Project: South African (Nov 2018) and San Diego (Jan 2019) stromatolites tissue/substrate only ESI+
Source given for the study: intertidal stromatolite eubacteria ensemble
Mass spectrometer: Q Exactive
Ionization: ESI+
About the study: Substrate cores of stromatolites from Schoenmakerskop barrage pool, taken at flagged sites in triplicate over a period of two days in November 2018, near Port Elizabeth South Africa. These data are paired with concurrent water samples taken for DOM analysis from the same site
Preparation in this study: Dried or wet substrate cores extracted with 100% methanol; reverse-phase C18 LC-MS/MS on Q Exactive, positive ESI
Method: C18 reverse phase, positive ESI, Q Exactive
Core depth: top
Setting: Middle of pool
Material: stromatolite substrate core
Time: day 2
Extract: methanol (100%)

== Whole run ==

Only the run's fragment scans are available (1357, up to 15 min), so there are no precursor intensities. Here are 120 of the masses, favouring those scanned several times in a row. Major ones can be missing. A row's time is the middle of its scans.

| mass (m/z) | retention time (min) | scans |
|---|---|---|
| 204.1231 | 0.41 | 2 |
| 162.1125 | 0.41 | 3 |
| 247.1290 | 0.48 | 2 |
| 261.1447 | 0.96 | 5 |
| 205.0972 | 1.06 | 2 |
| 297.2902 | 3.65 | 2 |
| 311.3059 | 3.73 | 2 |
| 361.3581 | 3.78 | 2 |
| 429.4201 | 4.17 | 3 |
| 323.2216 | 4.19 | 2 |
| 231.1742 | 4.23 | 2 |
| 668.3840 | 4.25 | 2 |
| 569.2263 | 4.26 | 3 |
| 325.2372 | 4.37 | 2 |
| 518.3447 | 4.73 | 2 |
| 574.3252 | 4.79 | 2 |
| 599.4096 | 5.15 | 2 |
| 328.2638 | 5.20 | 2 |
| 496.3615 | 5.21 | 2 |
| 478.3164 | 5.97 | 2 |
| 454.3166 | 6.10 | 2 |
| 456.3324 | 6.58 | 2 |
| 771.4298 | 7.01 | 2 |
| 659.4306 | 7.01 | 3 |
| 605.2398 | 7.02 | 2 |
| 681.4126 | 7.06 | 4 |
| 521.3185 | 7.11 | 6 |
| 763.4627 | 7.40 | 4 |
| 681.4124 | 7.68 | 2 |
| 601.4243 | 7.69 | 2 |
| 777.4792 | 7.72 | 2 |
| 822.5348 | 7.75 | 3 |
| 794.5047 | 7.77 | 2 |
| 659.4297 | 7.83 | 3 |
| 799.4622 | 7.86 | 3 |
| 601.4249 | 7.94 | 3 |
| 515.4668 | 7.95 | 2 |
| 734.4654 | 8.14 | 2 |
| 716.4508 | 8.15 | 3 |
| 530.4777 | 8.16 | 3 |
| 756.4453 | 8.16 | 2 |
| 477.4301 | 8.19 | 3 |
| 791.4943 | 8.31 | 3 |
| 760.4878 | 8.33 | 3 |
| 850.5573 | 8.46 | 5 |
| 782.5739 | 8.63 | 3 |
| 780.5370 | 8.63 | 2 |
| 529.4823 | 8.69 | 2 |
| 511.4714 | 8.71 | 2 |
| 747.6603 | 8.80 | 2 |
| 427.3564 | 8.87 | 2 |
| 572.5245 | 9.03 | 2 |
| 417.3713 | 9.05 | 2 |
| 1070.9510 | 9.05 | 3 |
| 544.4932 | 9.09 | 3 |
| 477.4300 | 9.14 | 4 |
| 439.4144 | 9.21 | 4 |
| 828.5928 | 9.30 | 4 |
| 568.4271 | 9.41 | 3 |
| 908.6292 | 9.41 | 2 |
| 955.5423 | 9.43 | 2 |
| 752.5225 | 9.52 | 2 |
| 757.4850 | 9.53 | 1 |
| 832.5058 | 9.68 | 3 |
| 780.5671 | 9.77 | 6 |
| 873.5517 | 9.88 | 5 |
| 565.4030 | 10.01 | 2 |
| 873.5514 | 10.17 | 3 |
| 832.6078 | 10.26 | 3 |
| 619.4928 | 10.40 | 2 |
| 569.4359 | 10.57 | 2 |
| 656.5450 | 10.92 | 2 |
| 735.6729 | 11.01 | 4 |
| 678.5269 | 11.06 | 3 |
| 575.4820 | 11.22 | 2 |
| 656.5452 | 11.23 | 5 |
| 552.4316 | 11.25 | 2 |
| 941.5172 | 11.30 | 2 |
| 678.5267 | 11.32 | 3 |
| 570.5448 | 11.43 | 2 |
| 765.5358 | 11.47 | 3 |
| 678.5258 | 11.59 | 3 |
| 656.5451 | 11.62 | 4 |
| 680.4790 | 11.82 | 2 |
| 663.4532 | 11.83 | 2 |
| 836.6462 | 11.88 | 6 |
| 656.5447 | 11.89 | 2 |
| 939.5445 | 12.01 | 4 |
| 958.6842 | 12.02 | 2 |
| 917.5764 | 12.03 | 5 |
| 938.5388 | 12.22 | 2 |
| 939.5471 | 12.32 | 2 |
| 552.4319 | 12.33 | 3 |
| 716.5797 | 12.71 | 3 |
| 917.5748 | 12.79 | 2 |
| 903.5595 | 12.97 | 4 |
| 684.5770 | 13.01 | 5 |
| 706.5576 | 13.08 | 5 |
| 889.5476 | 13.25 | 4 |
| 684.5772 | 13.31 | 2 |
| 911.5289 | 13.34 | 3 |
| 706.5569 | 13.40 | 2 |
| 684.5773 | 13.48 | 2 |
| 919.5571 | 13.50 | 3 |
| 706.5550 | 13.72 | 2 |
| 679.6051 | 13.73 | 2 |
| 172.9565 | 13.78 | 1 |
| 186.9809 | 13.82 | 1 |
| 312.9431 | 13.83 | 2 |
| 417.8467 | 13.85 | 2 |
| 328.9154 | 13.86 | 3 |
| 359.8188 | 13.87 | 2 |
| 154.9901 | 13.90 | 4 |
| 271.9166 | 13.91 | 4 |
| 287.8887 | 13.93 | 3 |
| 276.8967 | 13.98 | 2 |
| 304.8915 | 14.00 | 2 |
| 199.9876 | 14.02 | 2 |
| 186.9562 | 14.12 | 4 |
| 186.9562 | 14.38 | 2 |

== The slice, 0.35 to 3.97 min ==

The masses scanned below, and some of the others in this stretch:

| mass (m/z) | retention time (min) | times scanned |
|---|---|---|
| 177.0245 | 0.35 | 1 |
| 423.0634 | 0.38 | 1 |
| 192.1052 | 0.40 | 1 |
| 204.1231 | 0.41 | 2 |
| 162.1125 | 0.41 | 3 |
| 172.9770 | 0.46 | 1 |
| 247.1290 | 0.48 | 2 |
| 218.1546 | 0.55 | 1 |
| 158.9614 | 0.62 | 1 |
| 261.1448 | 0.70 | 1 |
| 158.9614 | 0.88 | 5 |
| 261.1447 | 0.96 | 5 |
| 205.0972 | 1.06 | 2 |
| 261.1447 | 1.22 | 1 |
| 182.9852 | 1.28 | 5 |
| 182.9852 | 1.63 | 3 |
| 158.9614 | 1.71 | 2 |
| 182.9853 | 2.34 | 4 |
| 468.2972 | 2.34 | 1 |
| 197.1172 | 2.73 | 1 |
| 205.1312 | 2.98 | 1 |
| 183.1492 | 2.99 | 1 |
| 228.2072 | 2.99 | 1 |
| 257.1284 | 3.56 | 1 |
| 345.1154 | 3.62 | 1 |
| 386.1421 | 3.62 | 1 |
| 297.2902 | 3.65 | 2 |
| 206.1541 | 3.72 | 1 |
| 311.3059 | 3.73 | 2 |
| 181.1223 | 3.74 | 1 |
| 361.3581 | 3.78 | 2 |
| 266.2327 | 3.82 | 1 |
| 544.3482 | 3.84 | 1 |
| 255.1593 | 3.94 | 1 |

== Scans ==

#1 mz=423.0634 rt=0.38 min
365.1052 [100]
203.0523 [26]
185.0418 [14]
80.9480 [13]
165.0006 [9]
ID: Likely metal adduct ion. Estimated probability 0.55.

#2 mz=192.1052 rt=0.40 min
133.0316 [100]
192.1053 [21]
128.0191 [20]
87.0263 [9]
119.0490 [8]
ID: Composition C8H18NO2S+; not identified further. Estimated probability 1.00.
Peak formulas, by exact mass: 87.0263 C4H7S+; 133.0316 C5H9O2S+ loss of C3H9N; 192.1053 C8H18NO2S+ (precursor)

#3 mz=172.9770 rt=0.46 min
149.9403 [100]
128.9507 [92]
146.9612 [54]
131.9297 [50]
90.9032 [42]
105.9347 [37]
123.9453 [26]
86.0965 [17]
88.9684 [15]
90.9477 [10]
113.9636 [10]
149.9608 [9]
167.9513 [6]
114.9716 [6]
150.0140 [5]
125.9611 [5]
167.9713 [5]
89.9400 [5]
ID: Likely inorganic or metal-containing ion. Estimated probability 0.80.

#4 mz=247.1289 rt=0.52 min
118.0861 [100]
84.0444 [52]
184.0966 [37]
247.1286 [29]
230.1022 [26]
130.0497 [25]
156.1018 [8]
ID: Likely gamma-glutamylvaline, CC(C)C(NC(=O)CCC(N)C(=O)O)C(=O)O (C10H18N2O5, [M+H]+). Estimated probability 0.72. Likely class: Carboxylic acids and derivatives.
Peak formulas, by exact mass: 84.0444 C4H6NO+; 118.0861 C5H12NO2+ from *NC(C(=O)O)C(C)C; 130.0497 C5H8NO3+ from *C(=O)CCC(N)C(=O)O; 156.1018 C8H14NO2+ loss of C2H5NO3; 184.0966 C9H14NO3+ loss of CH5NO2; 230.1022 C10H16NO5+ loss of NH3; 247.1286 C10H19N2O5+ (precursor)
Possible structures for C10H18N2O5 [M+H]+ (probability): gamma-glutamylvaline, CC(C)C(NC(=O)CCC(N)C(=O)O)C(=O)O 0.72; 2-amino-5-[[(1S)-1-carboxybutyl]amino]-5-oxopentanoic acid, CCCC(NC(=O)CCC(N)C(=O)O)C(=O)O 0.08; not listed 0.20

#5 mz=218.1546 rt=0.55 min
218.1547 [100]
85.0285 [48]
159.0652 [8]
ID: No confident match or formula.

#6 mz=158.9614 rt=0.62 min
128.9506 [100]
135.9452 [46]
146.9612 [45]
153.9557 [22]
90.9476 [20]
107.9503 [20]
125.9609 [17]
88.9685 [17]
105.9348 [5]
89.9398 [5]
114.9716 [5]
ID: Likely salt cluster ion. Estimated probability 0.80.

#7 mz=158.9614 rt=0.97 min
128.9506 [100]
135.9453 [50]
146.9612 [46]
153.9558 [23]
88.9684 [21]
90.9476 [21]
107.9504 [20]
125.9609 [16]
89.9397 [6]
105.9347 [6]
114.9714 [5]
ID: Likely salt cluster ion. Estimated probability 0.80.

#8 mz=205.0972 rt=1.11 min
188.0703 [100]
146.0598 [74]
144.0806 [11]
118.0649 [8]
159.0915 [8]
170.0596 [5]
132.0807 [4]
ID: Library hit: Tryptophan; C11H12N2O2; [M+H]+; NC(Cc1c[nH]c2ccccc12)C(=O)O. The isomer O=C(O)CNCc1c[nH]c2ccccc12 fits about as well.
Peak formulas, by exact mass: 118.0649 C8H8N+ loss of C3H5NO2; 132.0807 C9H10N+ loss of C2H3NO2; 144.0806 C10H10N+ loss of CH3NO2; 146.0598 C9H8NO+ loss of C2H5NO; 159.0915 C10H11N2+ loss of CH2O2; 170.0596 C11H8NO+ loss of H2O + NH3; 188.0703 C11H10NO2+ loss of NH3

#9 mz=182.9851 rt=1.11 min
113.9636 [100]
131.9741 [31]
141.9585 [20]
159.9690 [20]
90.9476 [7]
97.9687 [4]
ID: Likely inorganic or metal-containing ion. Estimated probability 0.80.

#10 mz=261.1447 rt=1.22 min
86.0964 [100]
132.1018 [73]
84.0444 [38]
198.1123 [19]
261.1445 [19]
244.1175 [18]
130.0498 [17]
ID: Putatively gamma-Glutamylleucine (C11H20N2O5, [M+H]+): CC(C)CC(NC(=O)CCC(N)C(=O)O)C(=O)O No standard was run, so an isomer is possible.
Peak formulas, by exact mass: 84.0444 C4H6NO+; 86.0964 C5H12N+; 130.0498 C5H8NO3+; 132.1018 C6H14NO2+; 198.1123 C10H16NO3+ loss of CH5NO2; 244.1175 C11H18NO5+ loss of NH3; 261.1445 C11H21N2O5+ (precursor)

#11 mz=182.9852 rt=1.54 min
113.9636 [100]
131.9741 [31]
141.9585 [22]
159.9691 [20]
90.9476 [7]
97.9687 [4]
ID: Likely inorganic or metal-containing ion. Estimated probability 0.80.

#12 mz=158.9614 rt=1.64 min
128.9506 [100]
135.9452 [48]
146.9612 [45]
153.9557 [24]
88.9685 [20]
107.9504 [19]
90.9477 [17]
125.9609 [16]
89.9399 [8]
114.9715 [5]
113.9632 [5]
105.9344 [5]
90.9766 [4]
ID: Likely salt cluster ion. Estimated probability 0.80.

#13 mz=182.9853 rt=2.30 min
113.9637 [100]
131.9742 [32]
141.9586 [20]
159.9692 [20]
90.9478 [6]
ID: Likely inorganic or metal-containing ion. Estimated probability 0.80.

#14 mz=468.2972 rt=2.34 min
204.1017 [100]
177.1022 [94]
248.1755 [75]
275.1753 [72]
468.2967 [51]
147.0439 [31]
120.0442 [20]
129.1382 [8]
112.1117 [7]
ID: Candidate ion formulas, none certain: C26H38N5O3+ 0.18. Small ions: 129.1382 C7H17N2+, 112.1117 C7H14N+.

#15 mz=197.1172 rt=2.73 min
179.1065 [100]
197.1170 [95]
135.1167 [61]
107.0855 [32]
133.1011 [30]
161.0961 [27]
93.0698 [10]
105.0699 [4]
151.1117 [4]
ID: [M+H]+ of Loliolide (C11H16O3); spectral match. OC1CC(C)(C)C2=CC(=O)OC2(C)C1.
Peak formulas, by exact mass: 93.0698 C7H9+; 105.0699 C8H9+ loss of C3H8O3; 107.0855 C8H11+ loss of C3H6O3; 133.1011 C10H13+ loss of CH2O2 + H2O; 135.1167 C10H15+ loss of CH2O3; 151.1117 C10H15O+ loss of CH2O2; 161.0961 C11H13O+ loss of 2 H2O; 179.1065 C11H15O2+ loss of H2O; 197.1170 C11H17O3+ (precursor)

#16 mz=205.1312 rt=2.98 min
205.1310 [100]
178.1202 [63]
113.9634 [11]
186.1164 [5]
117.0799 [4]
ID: Composition C10H18N2NaO+; not identified further. A better scan would help confirm this. Estimated probability 0.93.
Peak formulas, by exact mass: 178.1202 C9H17NNaO+ loss of HCN; 205.1310 C10H18N2NaO+ (precursor)

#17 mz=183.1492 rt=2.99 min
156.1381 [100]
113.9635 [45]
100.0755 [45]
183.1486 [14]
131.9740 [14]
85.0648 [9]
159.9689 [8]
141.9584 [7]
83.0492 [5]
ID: C10H19N2O+; most likely C10H18N2O as [M+H]+. No structure assigned. Estimated probability 0.95.
Peak formulas, by exact mass: 83.0492 C5H7O+; 85.0648 C5H9O+ loss of C5H10N2; 100.0755 C5H10NO+ loss of C5H9N; 156.1381 C9H18NO+ loss of HCN; 183.1486 C10H19N2O+ (precursor)

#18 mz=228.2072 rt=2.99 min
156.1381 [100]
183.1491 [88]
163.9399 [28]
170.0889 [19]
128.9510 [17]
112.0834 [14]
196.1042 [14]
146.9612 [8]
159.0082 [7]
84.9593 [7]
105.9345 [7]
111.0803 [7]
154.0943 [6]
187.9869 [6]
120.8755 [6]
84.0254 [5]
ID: Tentative composition C12H26N3O+. The call may need more than this one scan. Estimated probability 0.71.
Peak formulas, by exact mass: 111.0803 C7H11O+; 156.1381 C9H18NO+ loss of C3H8N2; 183.1491 C10H19N2O+ loss of C2H7N

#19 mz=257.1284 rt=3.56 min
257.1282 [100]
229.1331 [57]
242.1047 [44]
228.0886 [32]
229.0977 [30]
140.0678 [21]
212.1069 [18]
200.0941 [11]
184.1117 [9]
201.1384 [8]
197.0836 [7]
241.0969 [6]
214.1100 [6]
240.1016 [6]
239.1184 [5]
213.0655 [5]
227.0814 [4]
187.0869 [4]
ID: Composition C15H17N2O2+; not identified further. Estimated probability 1.00.
Peak formulas, by exact mass: 184.1117 C13H14N+ loss of C2H3NO2; 187.0869 C11H11N2O+ loss of C4H6O; 197.0836 C13H11NO+•; 200.0941 C12H12N2O+•; 201.1384 C13H17N2+ loss of C2O2; 212.1069 C14H14NO+ loss of CH3NO; 213.0655 C12H9N2O2+ loss of C3H8; 214.1100 C13H14N2O+•; 227.0814 C13H11N2O2+ loss of C2H6; 228.0886 C13H12N2O2+•; 229.0977 C13H13N2O2+ loss of C2H4; 229.1331 C14H17N2O+ loss of CO; 239.1184 C15H15N2O+ loss of H2O; 240.1016 C15H14NO2+ loss of NH3; 241.0969 C14H13N2O2+ loss of CH4; 242.1047 C14H14N2O2+•; 257.1282 C15H17N2O2+ (precursor)

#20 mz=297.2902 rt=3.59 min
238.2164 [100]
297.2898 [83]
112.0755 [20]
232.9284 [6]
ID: Composition C18H37N2O+; not identified further. Estimated probability 0.99.
Peak formulas, by exact mass: 112.0755 C6H10NO+; 238.2164 C15H28NO+ loss of C3H9N; 297.2898 C18H37N2O+ (precursor)

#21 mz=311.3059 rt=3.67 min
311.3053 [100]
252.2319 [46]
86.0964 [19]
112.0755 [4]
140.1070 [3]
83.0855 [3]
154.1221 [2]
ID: Composition C19H39N2O+; not identified further. Estimated probability 1.00.
Peak formulas, by exact mass: 83.0855 C6H11+; 86.0964 C5H12N+; 112.0755 C6H10NO+; 140.1070 C8H14NO+; 154.1221 C9H16NO+; 252.2319 C16H30NO+ loss of C3H9N; 311.3053 C19H39N2O+ (precursor)

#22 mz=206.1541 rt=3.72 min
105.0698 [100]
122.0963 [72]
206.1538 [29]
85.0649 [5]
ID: C13H20NO+; most likely C13H19NO as [M+H]+. No structure assigned. Estimated probability 1.00.
Peak formulas, by exact mass: 85.0649 C5H9O+; 105.0698 C8H9+; 122.0963 C8H12N+ loss of C5H8O; 206.1538 C13H20NO+ (precursor)
Possible structures for C13H19NO [M+H]+ (probability): N-(2-phenylethyl)pentanamide, CCCCC(=O)NCCc1ccccc1 0.19; 3-methyl-n-(2-phenylethyl)butanamide, CC(C)CC(=O)NCCc1ccccc1 0.19; 2-Methylbutyric acid 2-phenylethylamide, CCC(C)C(=O)NCCc1ccccc1 0.03; not listed 0.59

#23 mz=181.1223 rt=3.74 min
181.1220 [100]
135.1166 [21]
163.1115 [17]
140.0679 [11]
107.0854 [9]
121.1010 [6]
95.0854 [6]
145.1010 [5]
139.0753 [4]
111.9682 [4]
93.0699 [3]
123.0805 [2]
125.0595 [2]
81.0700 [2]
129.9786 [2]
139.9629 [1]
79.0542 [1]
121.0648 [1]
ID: Likely Dihydroactinidiolide, CC1(C)CCCC2(C)OC(=O)C=C12 (C11H16O2, [M+H]+). Estimated probability 0.82. Likely class: Benzofurans.
Peak formulas, by exact mass: 79.0542 C6H7+; 81.0700 C6H9+; 93.0699 C7H9+ loss of C4H8O2; 95.0854 C7H11+ loss of C4H6O2; 107.0854 C8H11+ loss of C3H6O2; 121.0648 C8H9O+ loss of C3H8O; 121.1010 C9H13+ loss of C2H4O2; 123.0805 C8H11O+ loss of C3H6O; 125.0595 C7H9O2+ loss of C4H8; 135.1166 C10H15+ loss of CH2O2; 139.0753 C8H11O2+ loss of C3H6; 145.1010 C11H13+ loss of 2 H2O; 163.1115 C11H15O+ loss of H2O; 181.1220 C11H17O2+ (precursor)
Possible structures for C11H16O2 [M+H]+ (probability): Dihydroactinidiolide, CC1(C)CCCC2(C)OC(=O)C=C12 0.82; not listed 0.18

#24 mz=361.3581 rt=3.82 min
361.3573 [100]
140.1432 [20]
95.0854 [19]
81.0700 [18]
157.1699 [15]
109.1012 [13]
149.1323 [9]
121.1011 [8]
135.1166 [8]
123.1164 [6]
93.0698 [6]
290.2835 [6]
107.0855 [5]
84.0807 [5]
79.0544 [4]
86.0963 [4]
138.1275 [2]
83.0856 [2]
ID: C24H45N2+; most likely C24H44N2 as [M+H]+. No structure assigned. Estimated probability 0.96.
Peak formulas, by exact mass: 79.0544 C6H7+; 81.0700 C6H9+; 83.0856 C6H11+; 84.0807 C5H10N+; 86.0963 C5H12N+; 93.0698 C7H9+; 95.0854 C7H11+; 107.0855 C8H11+; 109.1012 C8H13+; 121.1011 C9H13+; 123.1164 C9H15+; 135.1166 C10H15+; 138.1275 C9H16N+; 140.1432 C9H18N+; 149.1323 C11H17+; 157.1699 C9H21N2+; 290.2835 C20H36N+ loss of C4H9N; 361.3573 C24H45N2+ (precursor)
Possible structures for C24H44N2 [M+H]+ (probability): CC(C)=CCCC(C)=CCCC(C)=CCN(CC=C(C)C)CCCCN (in silico) 0.21; not listed 0.79

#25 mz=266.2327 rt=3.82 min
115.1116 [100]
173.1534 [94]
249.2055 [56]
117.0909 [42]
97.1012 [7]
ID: Likely Tri(propylene glycol) butyl ether, CCCCOCC(C)OCC(C)OCC(C)O (C13H28O4, [M+NH4]+). Estimated probability 0.71. Likely class: Organooxygen compounds.
Peak formulas, by exact mass: 97.1012 C7H13+; 115.1116 C7H15O+ from *C(C)COCCCC; 117.0909 C6H13O2+ from *CC(C)OCC(C)O; 173.1534 C10H21O2+ from *C(C)COC(C)COCCCC; 249.2055 C13H29O4+ loss of NH3
Possible structures for C13H28O4 [M+NH4]+ (probability): Tri(propylene glycol) butyl ether, CCCCOCC(C)OCC(C)OCC(C)O 0.71; 3-[3-(3-butoxypropoxy)propoxy]propan-1-ol, CCCCOCCCOCCCOCCCO 0.08; not listed 0.21

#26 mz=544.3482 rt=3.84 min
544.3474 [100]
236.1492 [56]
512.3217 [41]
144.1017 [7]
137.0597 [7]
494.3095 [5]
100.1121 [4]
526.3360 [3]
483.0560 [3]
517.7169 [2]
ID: Level 4: C28H49NO9 | [M+H]+.
Peak formulas, by exact mass: 100.1121 C6H14N+; 137.0597 C8H9O2+; 144.1017 C7H14NO2+; 236.1492 C10H22NO5+; 494.3095 C27H44NO7+; 512.3217 C27H46NO8+ loss of CH4O; 526.3360 C28H48NO8+ loss of H2O; 544.3474 C28H50NO9+ (precursor)

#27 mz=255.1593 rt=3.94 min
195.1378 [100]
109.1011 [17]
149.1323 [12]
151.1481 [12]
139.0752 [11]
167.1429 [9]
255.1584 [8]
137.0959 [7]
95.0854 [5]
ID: Composition C14H23O4+; not identified further. Estimated probability 0.99.
Peak formulas, by exact mass: 95.0854 C7H11+; 109.1011 C8H13+; 137.0959 C9H13O+; 139.0752 C8H11O2+; 149.1323 C11H17+; 151.1481 C11H19+; 167.1429 C11H19O+ loss of C3H4O3; 195.1378 C12H19O2+ loss of C2H4O2; 255.1584 C14H23O4+ (precursor)

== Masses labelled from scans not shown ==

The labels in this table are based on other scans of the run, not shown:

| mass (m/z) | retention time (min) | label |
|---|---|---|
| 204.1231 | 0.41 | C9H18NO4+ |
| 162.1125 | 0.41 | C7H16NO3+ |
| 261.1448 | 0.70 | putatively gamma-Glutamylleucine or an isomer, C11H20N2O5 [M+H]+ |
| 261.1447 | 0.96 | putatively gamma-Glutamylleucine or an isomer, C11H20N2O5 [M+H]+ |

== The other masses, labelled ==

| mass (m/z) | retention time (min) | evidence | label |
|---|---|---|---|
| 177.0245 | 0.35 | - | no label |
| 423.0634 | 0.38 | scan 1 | probably a metal adduct ion |
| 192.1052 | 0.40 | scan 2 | C8H18NO2S+ |
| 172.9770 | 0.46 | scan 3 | probably an inorganic or metal-containing ion |
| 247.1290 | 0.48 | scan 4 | likely gamma-glutamylvaline, C10H18N2O5 [M+H]+ |
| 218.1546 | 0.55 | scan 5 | no label |
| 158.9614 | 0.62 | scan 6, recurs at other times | probably a salt cluster ion (perhaps background, or a peak's tail) |
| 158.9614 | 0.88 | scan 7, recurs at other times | probably a salt cluster ion (perhaps background, or a peak's tail) |
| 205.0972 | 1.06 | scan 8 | putatively Tryptophan or an isomer, C11H12N2O2 [M+H]+ |
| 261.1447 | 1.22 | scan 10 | putatively gamma-Glutamylleucine or an isomer, C11H20N2O5 [M+H]+ |
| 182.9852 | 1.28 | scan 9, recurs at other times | probably an inorganic or metal-containing ion (perhaps background, or a peak's tail) |
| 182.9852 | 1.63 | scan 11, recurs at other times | probably an inorganic or metal-containing ion (perhaps background, or a peak's tail) |
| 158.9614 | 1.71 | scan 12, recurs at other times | probably a salt cluster ion (perhaps background, or a peak's tail) |
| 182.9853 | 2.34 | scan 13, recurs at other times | probably an inorganic or metal-containing ion (perhaps background, or a peak's tail) |
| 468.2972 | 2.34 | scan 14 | no label |
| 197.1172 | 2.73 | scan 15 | putatively Loliolide, C11H16O3 [M+H]+ |
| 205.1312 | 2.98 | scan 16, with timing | probably [M+Na]+ of the molecule that gives 183.1492 (C10H18N2O) |
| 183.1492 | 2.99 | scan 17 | probably C10H18N2O [M+H]+ |
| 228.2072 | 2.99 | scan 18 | tentatively C12H26N3O+ |
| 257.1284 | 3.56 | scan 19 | C15H17N2O2+ |
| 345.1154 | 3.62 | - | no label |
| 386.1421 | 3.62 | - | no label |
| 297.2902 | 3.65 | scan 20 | C18H37N2O+ |
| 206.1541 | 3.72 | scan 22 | probably C13H19NO [M+H]+ |
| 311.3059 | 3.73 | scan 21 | C19H39N2O+ |
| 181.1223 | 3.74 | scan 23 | likely Dihydroactinidiolide, C11H16O2 [M+H]+ |
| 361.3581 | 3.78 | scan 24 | probably C24H44N2 [M+H]+ |
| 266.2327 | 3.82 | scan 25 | likely Tri(propylene glycol) butyl ether, C13H28O4 [M+NH4]+, usually a lab contaminant |
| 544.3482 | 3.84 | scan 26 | probably C28H49NO9 [M+H]+ |
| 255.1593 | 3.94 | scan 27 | C14H23O4+ |

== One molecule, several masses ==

- At 2.99 min, 2 masses probably come from one molecule, C10H18N2O: 183.1492 [M+H]+ and 205.1312 [M+Na]+.